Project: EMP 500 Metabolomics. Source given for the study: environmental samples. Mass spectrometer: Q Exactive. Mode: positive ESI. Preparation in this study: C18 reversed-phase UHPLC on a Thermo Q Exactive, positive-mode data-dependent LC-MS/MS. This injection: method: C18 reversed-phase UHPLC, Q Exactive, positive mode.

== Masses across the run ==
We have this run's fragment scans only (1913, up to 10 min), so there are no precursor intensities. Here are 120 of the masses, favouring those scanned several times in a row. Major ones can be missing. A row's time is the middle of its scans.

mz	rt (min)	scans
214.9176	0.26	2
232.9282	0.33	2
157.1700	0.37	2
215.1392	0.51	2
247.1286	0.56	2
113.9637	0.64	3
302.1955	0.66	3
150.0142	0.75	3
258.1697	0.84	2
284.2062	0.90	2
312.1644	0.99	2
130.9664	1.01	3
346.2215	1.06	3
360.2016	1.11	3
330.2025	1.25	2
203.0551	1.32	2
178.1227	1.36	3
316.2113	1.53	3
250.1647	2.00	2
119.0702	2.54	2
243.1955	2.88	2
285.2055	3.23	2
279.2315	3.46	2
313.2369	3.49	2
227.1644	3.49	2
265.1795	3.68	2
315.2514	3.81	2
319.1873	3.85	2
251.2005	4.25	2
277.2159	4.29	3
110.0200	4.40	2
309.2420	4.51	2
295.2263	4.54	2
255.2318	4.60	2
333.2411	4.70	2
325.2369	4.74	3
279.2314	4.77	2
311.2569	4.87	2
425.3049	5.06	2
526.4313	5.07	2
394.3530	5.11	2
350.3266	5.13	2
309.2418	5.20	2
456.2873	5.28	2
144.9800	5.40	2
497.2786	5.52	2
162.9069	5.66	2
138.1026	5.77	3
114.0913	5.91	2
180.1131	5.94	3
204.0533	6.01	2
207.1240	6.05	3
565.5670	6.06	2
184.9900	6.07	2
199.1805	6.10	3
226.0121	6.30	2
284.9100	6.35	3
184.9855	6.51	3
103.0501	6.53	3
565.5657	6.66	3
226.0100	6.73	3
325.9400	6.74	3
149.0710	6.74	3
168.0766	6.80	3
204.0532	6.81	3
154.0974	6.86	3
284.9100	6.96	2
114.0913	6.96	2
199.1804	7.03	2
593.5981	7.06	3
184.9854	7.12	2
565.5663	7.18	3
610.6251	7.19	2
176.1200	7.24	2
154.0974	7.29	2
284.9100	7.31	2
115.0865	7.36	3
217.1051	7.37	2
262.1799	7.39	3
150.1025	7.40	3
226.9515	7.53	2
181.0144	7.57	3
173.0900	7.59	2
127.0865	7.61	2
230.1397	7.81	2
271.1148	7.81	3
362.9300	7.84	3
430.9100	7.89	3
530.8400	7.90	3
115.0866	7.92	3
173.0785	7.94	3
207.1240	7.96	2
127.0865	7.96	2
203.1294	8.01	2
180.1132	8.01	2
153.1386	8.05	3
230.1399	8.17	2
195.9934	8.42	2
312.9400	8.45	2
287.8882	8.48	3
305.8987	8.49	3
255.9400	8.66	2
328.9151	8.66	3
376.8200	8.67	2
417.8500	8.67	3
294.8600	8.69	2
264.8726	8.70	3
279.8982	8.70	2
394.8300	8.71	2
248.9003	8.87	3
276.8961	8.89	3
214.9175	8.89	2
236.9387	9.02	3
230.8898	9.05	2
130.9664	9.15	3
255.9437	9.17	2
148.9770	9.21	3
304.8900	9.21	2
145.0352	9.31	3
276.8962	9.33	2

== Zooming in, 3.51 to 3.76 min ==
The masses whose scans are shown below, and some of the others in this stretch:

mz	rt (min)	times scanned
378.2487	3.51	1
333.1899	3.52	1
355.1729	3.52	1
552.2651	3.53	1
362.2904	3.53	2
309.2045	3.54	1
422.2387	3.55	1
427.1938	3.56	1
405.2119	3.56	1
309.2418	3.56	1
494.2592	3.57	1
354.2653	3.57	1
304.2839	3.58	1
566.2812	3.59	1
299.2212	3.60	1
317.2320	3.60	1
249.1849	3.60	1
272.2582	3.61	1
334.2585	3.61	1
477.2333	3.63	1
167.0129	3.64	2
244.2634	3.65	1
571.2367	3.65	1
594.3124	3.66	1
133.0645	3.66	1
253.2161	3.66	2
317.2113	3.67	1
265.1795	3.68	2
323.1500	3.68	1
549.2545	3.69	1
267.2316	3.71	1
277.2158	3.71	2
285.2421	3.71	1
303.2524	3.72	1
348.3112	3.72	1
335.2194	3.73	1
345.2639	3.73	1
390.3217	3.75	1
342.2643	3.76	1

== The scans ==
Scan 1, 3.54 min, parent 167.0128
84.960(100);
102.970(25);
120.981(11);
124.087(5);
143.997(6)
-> Reads as inorganic or metal-containing ion. (p = 0.80)

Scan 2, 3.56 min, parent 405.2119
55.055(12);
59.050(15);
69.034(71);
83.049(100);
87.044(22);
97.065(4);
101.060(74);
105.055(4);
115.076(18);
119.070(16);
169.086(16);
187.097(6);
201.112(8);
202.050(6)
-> Tentative composition C19H33O9+. (p = 0.51).
Assigned peaks: 201.112 C10H17O4+; 187.097 C9H15O4+; 169.086 C9H13O3+; 119.070 C5H11O3+; 115.076 C6H11O2+; 105.055 C4H9O3+; 101.060 C5H9O2+; 97.065 C6H9O+; 87.044 C4H7O2+; 83.049 C5H7O+; 69.034 C4H5O+; 59.050 C3H7O+; 55.055 C4H7+

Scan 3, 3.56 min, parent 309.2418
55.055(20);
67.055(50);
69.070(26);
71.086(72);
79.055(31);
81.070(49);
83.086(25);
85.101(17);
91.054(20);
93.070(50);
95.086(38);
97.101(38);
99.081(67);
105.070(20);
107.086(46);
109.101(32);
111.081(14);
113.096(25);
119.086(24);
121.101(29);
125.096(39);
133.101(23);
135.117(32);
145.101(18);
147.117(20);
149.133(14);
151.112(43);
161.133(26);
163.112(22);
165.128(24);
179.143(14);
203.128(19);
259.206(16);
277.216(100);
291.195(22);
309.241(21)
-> A weak lead: FA 18:3;O methyl ester, C19H32O3, [M+H]+. (p = 0.62).
Assigned peaks: 309.241 C19H33O3+ precursor; 277.216 C18H29O2+ (CH4O lost); 259.206 C18H27O+; 179.143 C12H19O+ (C7H14O2 lost); 165.128 C11H17O+ (C8H16O2 lost); 163.112 C11H15O+ (C8H18O2 lost); 161.133 C12H17+ (C7H16O3 lost); 151.112 C10H15O+ (C9H18O2 lost); 149.133 C11H17+ (C8H16O3 lost); 147.117 C11H15+ (C8H18O3 lost); 145.101 C11H13+; 135.117 C10H15+ (C9H18O3 lost); 133.101 C10H13+ (C9H20O3 lost); 125.096 C8H13O+ (C11H20O2 lost); 121.101 C9H13+ (C10H20O3 lost); 119.086 C9H11+ (C10H22O3 lost); 113.096 C7H13O+ (C12H20O2 lost); 111.081 C7H11O+ (C12H22O2 lost); 109.101 C8H13+; 107.086 C8H11+; 105.070 C8H9+; 99.081 C6H11O+; 97.101 C7H13+; 95.086 C7H11+; 93.070 C7H9+; 91.054 C7H7+; 85.101 C6H13+; 83.086 C6H11+; 81.070 C6H9+; 79.055 C6H7+; 71.086 C5H11+; 69.070 C5H9+; 67.055 C5H7+; 55.055 C4H7+

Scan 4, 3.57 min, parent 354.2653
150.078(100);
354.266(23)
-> Likely formula C21H32N5 ([M]+, ion C21H32N5+). (p = 0.76).
Structure candidates for C21H32N5 [M]+, most likely first: CC(C)=CCCC(C)=CCCC(C)=CCn1c[n+](C)c2ncnc(N)c21: 48%; something else: 52%
Assigned peaks: 354.266 C21H32N5+ precursor; 150.078 C6H8N5+

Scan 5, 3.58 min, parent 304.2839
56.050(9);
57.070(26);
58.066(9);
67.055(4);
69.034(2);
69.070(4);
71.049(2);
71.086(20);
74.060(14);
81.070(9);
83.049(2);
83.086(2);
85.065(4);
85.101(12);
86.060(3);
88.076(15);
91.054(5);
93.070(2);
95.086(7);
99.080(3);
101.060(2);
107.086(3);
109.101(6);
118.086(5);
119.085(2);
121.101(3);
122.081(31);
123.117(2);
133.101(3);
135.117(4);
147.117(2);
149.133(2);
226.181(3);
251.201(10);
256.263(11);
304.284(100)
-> Likely formula C17H37NO3 ([M+H]+, ion C17H38NO3+). (p = 0.78). Likely class: Organonitrogen compounds.
Structure candidates for C17H37NO3 [M+H]+, most likely first: N,N-bis(2-hydroxyethyl)tridecan-1-amine oxide, CCCCCCCCCCCCC[N+]([O-])(CCO)CCO: 49%; something else: 51%
Assigned peaks: 304.284 C17H38NO3+ precursor; 256.263 C16H34NO+ (CH4O2 lost); 149.133 C11H17+; 147.117 C11H15+; 135.117 C10H15+; 133.101 C10H13+; 123.117 C9H15+; 122.081 C4H12NO3+ (C13H26 lost); 121.101 C9H13+; 119.085 C9H11+; 118.086 C5H12NO2+ (C12H26O lost); 109.101 C8H13+; 107.086 C8H11+; 101.060 C5H9O2+; 99.080 C6H11O+; 95.086 C7H11+; 93.070 C7H9+; 91.054 C7H7+; 88.076 C4H10NO+; 86.060 C4H8NO+; 85.101 C6H13+; 85.065 C5H9O+; 83.086 C6H11+; 83.049 C5H7O+; 81.070 C6H9+; 74.060 C3H8NO+; 71.086 C5H11+; 71.049 C4H7O+; 69.070 C5H9+; 69.034 C4H5O+; 67.055 C5H7+; 58.066 C3H8N+; 57.070 C4H9+; 56.050 C3H6N+

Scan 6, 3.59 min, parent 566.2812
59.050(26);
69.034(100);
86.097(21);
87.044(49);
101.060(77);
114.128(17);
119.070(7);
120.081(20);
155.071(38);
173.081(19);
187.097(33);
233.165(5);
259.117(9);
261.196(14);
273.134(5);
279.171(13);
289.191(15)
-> Tentative composition C25H44NO13+. (p = 0.51).
Assigned peaks: 273.134 C13H21O6+; 259.117 C12H19O6+; 187.097 C9H15O4+; 173.081 C8H13O4+; 155.071 C8H11O3+; 119.070 C5H11O3+; 101.060 C5H9O2+; 87.044 C4H7O2+; 69.034 C4H5O+; 59.050 C3H7O+

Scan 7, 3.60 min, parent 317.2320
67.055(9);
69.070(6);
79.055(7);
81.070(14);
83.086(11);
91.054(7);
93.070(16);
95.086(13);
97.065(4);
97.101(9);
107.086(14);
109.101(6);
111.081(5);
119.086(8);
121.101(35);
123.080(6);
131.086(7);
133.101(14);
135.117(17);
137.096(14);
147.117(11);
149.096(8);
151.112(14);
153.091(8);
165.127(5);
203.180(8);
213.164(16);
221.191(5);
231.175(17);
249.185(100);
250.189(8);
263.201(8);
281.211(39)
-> Likely formula C17H32O5 ([M+H]+, ion C17H33O5+). (p = 0.98).
Assigned peaks: 281.211 C17H29O3+ (2 H2O lost); 263.201 C17H27O2+ (3 H2O lost); 249.185 C16H25O2+; 231.175 C16H23O+; 221.191 C15H25O+; 213.164 C16H21+; 203.180 C15H23+; 165.127 C11H17O+; 153.091 C9H13O2+; 151.112 C10H15O+; 149.096 C10H13O+; 147.117 C11H15+; 137.096 C9H13O+; 135.117 C10H15+; 133.101 C10H13+; 131.086 C10H11+; 123.080 C8H11O+; 121.101 C9H13+; 119.086 C9H11+; 111.081 C7H11O+; 109.101 C8H13+; 107.086 C8H11+; 97.101 C7H13+; 97.065 C6H9O+; 95.086 C7H11+; 93.070 C7H9+; 91.054 C7H7+; 83.086 C6H11+; 81.070 C6H9+; 79.055 C6H7+; 69.070 C5H9+; 67.055 C5H7+

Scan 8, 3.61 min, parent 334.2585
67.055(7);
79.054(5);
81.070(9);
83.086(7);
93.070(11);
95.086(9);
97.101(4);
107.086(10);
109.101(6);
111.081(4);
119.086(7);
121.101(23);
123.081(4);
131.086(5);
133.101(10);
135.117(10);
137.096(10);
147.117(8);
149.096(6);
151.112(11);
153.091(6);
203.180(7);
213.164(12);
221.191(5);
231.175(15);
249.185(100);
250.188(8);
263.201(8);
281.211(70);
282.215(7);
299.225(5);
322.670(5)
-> Comes out with scan 7, and the two masses fit one molecule, C17H32O5, as [M+H]+ there and [M+NH4]+ here. That would make the ion C17H36NO5+.
Assigned peaks: 281.211 C17H29O3+ (2 H2O + NH3 lost); 263.201 C17H27O2+; 249.185 C16H25O2+; 231.175 C16H23O+; 221.191 C15H25O+; 203.180 C15H23+; 153.091 C9H13O2+; 151.112 C10H15O+; 149.096 C10H13O+; 147.117 C11H15+; 137.096 C9H13O+; 135.117 C10H15+; 133.101 C10H13+; 131.086 C10H11+; 123.081 C8H11O+; 121.101 C9H13+; 119.086 C9H11+; 111.081 C7H11O+; 109.101 C8H13+; 107.086 C8H11+; 97.101 C7H13+; 95.086 C7H11+; 93.070 C7H9+; 83.086 C6H11+; 81.070 C6H9+; 79.054 C6H7+; 67.055 C5H7+

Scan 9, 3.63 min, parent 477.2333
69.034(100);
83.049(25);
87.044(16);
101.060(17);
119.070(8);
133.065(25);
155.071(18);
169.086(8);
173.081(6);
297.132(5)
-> Likely formula C22H36O11 ([M+H]+, ion C22H37O11+). (p = 0.90). Likely class: Carboxylic acids and derivatives.
Assigned peaks: 297.132 C15H21O6+ (C7H16O5 lost); 173.081 C8H13O4+; 169.086 C9H13O3+; 155.071 C8H11O3+; 133.065 C9H9O+; 119.070 C5H11O3+; 101.060 C5H9O2+; 87.044 C4H7O2+; 83.049 C5H7O+; 69.034 C4H5O+

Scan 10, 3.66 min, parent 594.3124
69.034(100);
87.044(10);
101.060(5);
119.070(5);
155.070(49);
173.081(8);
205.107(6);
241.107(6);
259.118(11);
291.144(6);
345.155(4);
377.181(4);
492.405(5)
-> Likely formula C27H44O13 ([M+NH4]+, ion C27H48NO13+). (p = 0.76). Likely class: Carboxylic acids and derivatives.
Structure candidates for C27H44O13 [M+NH4]+, most likely first: CC(O)CC(=O)OC(C)CC(=O)OC(C)CC(=O)OC(C)CC(=O)OC(C)CC(=O)OC(C)CC(=O)OC(C)C (in silico): 12%; CCOC(=O)CC(C)OC(=O)CC(C)OC(=O)CC(C)OC(=O)CC(C)OC(=O)CC(C)OC(=O)CC(C)OC (in silico): 7%; something else: 81%
Assigned peaks: 377.181 C17H29O9+; 345.155 C16H25O8+; 291.144 C13H23O7+; 259.118 C12H19O6+; 241.107 C12H17O5+; 205.107 C9H17O5+; 173.081 C8H13O4+; 155.070 C8H11O3+; 119.070 C5H11O3+; 101.060 C5H9O2+; 87.044 C4H7O2+; 69.034 C4H5O+

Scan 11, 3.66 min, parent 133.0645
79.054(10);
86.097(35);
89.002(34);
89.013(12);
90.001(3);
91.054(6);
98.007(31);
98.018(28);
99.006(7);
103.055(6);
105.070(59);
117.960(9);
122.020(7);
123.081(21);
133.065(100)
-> Mass differences fit CO to 105.070, CH2O to 103.055, C2H2O to 91.054. Low-mass fragments fit 105.070 C8H9+, 103.055 C8H7+, 91.054 C7H7+, 86.097 C5H12N+, 79.054 C6H7+.

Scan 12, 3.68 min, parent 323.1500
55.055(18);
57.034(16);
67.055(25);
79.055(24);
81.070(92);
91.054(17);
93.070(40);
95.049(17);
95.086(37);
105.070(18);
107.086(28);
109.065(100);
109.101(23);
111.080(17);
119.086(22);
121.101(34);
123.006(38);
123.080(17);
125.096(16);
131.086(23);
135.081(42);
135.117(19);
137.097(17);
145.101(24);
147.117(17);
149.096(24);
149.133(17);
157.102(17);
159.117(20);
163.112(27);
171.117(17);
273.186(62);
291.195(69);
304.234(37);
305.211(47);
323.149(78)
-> Tentative composition C17H23O6+. A better scan would help confirm this. (p = 0.83).
Assigned peaks: 323.149 C17H23O6+ precursor; 171.117 C13H15+ (C4H8O6 lost); 163.112 C11H15O+ (C6H8O5 lost); 159.117 C12H15+ (C5H8O6 lost); 157.102 C12H13+ (C5H10O6 lost); 149.133 C11H17+ (C6H6O6 lost); 149.096 C10H13O+ (C7H10O5 lost); 147.117 C11H15+ (C6H8O6 lost); 145.101 C11H13+ (C6H10O6 lost); 137.097 C9H13O+ (C8H10O5 lost); 135.117 C10H15+ (C7H8O6 lost); 135.081 C9H11O+ (C8H12O5 lost); 131.086 C10H11+ (C7H12O6 lost); 125.096 C8H13O+ (C9H10O5 lost); 123.080 C8H11O+; 121.101 C9H13+; 119.086 C9H11+; 111.080 C7H11O+; 109.101 C8H13+; 109.065 C7H9O+; 107.086 C8H11+; 105.070 C8H9+; 95.086 C7H11+; 95.049 C6H7O+; 93.070 C7H9+; 91.054 C7H7+; 81.070 C6H9+; 79.055 C6H7+; 67.055 C5H7+; 57.034 C3H5O+; 55.055 C4H7+

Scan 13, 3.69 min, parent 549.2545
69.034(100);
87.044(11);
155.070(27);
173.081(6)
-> Tentative composition C25H41O13+. (p = 0.80). Likely class: Carboxylic acids and derivatives.
Assigned peaks: 173.081 C8H13O4+; 155.070 C8H11O3+; 87.044 C4H7O2+; 69.034 C4H5O+

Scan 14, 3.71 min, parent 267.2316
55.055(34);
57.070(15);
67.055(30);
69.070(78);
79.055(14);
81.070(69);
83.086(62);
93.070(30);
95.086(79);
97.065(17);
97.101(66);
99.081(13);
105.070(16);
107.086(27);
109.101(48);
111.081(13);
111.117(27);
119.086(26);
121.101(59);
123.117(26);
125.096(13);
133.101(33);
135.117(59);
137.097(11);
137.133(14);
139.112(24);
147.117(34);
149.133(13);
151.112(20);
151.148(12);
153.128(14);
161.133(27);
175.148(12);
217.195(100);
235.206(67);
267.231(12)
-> Ion formula C17H31O2+; adduct and structure open. (p = 1.00).
Assigned peaks: 267.231 C17H31O2+ precursor; 235.206 C16H27O+ (CH4O lost); 217.195 C16H25+; 153.128 C10H17O+ (C7H14O lost); 151.148 C11H19+ (C6H12O2 lost); 151.112 C10H15O+ (C7H16O lost); 149.133 C11H17+ (C6H14O2 lost); 139.112 C9H15O+ (C8H16O lost); 137.133 C10H17+ (C7H14O2 lost); 137.097 C9H13O+ (C8H18O lost); 135.117 C10H15+ (C7H16O2 lost); 133.101 C10H13+; 125.096 C8H13O+ (C9H18O lost); 123.117 C9H15+ (C8H16O2 lost); 121.101 C9H13+ (C8H18O2 lost); 119.086 C9H11+; 111.117 C8H15+ (C9H16O2 lost); 111.081 C7H11O+ (C10H20O lost); 109.101 C8H13+ (C9H18O2 lost); 107.086 C8H11+ (C9H20O2 lost); 105.070 C8H9+; 99.081 C6H11O+ (C11H20O lost); 97.101 C7H13+ (C10H18O2 lost); 97.065 C6H9O+ (C11H22O lost); 95.086 C7H11+ (C10H20O2 lost); 93.070 C7H9+ (C10H22O2 lost); 83.086 C6H11+ (C11H20O2 lost); 81.070 C6H9+ (C11H22O2 lost); 79.055 C6H7+ (C11H24O2 lost); 69.070 C5H9+ (C12H22O2 lost); 67.055 C5H7+; 57.070 C4H9+; 55.055 C4H7+

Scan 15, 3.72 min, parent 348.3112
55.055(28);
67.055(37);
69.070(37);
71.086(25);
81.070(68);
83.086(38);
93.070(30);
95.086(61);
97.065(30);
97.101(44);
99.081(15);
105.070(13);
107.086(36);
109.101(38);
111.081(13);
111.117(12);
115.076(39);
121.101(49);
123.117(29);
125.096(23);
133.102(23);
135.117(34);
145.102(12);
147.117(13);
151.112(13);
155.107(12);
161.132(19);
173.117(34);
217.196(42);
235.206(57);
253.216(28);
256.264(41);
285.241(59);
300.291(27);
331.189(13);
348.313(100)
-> Ion formula C19H42NO4+; adduct and structure open. A better scan would help confirm this. (p = 0.93).
Assigned peaks: 348.313 C19H42NO4+ precursor; 300.291 C18H38NO2+ (CH4O2 lost); 285.241 C17H33O3+; 256.264 C16H34NO+ (C3H8O3 lost); 253.216 C16H29O2+; 235.206 C16H27O+; 217.196 C16H25+; 173.117 C9H17O3+; 155.107 C9H15O2+; 151.112 C10H15O+; 147.117 C11H15+; 145.102 C11H13+; 135.117 C10H15+; 133.102 C10H13+; 125.096 C8H13O+; 123.117 C9H15+; 121.101 C9H13+; 115.076 C6H11O2+; 111.117 C8H15+; 111.081 C7H11O+; 109.101 C8H13+; 107.086 C8H11+; 105.070 C8H9+; 99.081 C6H11O+; 97.101 C7H13+; 97.065 C6H9O+; 95.086 C7H11+; 93.070 C7H9+; 83.086 C6H11+; 81.070 C6H9+; 71.086 C5H11+; 69.070 C5H9+; 67.055 C5H7+; 55.055 C4H7+

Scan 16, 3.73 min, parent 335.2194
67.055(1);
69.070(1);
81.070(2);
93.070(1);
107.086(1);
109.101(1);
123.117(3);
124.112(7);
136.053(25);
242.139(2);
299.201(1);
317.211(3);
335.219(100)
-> Low-mass fragments fit 124.112 C8H14N+, 123.117 C9H15+, 81.070 C6H9+.

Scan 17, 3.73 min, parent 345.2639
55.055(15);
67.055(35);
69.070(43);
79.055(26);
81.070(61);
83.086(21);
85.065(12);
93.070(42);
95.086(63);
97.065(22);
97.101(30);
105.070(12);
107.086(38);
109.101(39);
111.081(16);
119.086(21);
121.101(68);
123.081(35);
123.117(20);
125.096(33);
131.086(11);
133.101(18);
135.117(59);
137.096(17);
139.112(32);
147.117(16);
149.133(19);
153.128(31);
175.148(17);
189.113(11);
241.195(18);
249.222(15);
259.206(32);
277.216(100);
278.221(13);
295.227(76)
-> Likely formula C19H36O5 ([M+H]+, ion C19H37O5+). (p = 0.98). Likely class: Fatty Acyls.
Assigned peaks: 295.227 C18H31O3+; 277.216 C18H29O2+; 259.206 C18H27O+; 249.222 C17H29O+; 241.195 C18H25+; 189.113 C9H17O4+ (C10H20O lost); 175.148 C13H19+; 153.128 C10H17O+ (C9H20O4 lost); 149.133 C11H17+; 147.117 C11H15+; 139.112 C9H15O+; 137.096 C9H13O+; 135.117 C10H15+; 133.101 C10H13+; 131.086 C10H11+; 125.096 C8H13O+; 123.117 C9H15+; 123.081 C8H11O+; 121.101 C9H13+; 119.086 C9H11+; 111.081 C7H11O+; 109.101 C8H13+; 107.086 C8H11+; 105.070 C8H9+; 97.101 C7H13+; 97.065 C6H9O+; 95.086 C7H11+; 93.070 C7H9+; 85.065 C5H9O+; 83.086 C6H11+; 81.070 C6H9+; 79.055 C6H7+; 69.070 C5H9+; 67.055 C5H7+; 55.055 C4H7+

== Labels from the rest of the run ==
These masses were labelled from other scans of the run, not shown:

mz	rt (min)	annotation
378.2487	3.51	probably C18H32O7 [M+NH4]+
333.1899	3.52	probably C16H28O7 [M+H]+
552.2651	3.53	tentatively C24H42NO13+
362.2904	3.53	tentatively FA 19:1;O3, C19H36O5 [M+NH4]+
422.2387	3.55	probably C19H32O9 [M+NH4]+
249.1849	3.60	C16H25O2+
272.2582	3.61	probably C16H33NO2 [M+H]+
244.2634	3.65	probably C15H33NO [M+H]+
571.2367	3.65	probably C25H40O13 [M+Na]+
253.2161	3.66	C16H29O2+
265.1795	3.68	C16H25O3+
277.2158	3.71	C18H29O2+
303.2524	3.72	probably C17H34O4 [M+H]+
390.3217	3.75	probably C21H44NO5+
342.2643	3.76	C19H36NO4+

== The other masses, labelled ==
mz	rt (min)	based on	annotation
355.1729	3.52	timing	probably [M+Na]+ of the molecule that gives 333.1899 (C16H28O7)
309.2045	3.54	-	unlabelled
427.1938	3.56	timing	probably [M+Na]+ of the molecule that gives 422.2387 (C19H32O9)
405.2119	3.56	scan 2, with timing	probably [M+H]+ of the molecule that gives 422.2387 (C19H32O9)
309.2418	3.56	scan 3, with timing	tentatively FA 18:3;O methyl ester, C19H32O3 [M+H]+, though it may just be [M+H-2H2O]+ of the molecule that gives 362.2904 (tentatively FA 19:1;O3)
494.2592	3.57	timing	probably [M+NH4]+ of the molecule that gives 477.2333 (C22H36O11)
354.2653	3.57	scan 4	probably C21H32N5 [M]+
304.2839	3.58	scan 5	probably C17H37NO3 [M+H]+
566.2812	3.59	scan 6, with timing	probably [M+NH4]+ of the molecule that gives 571.2367 (C25H40O13)
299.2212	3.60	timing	probably [M+H-H2O]+ of the molecule that gives 317.2320 (C17H32O5)
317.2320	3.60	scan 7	probably C17H32O5 [M+H]+
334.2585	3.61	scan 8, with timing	probably [M+NH4]+ of the molecule that gives 317.2320 (C17H32O5)
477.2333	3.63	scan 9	probably C22H36O11 [M+H]+
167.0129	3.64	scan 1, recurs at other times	probably an inorganic or metal-containing ion (perhaps background, or a peak's tail)
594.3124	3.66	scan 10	probably C27H44O13 [M+NH4]+
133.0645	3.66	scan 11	unlabelled
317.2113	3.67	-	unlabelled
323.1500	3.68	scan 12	tentatively C17H23O6+
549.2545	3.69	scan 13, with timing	probably [M+H]+ of the molecule that gives 571.2367 (C25H40O13)
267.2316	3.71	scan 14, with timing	probably [M+H-2H2O]+ of the molecule that gives 303.2524 (C17H34O4)
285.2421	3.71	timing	probably [M+H-H2O]+ of the molecule that gives 303.2524 (C17H34O4)
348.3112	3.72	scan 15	probably C19H42NO4+
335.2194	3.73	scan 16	unlabelled
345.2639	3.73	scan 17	probably C19H36O5 [M+H]+

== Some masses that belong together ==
- At 3.52 min, 2 masses probably come from one molecule, C16H28O7: 333.1899 [M+H]+ and 355.1729 [M+Na]+.
- At 3.55 min, 3 masses probably come from one molecule, C19H32O9: 422.2387 [M+NH4]+, 405.2119 [M+H]+ and 427.1938 [M+Na]+.
- At 3.60 min, 3 masses probably come from one molecule, C17H32O5: 317.2320 [M+H]+, 334.2585 [M+NH4]+ and 299.2212 [M+H-H2O]+.
- At 3.63 min, 2 masses probably come from one molecule, C22H36O11: 477.2333 [M+H]+ and 494.2592 [M+NH4]+.
- At 3.65 min, 3 masses probably come from one molecule, C25H40O13: 571.2367 [M+Na]+, 549.2545 [M+H]+ and 566.2812 [M+NH4]+.
- At 3.72 min, 3 masses probably come from one molecule, C17H34O4: 303.2524 [M+H]+, 285.2421 [M+H-H2O]+ and 267.2316 [M+H-2H2O]+.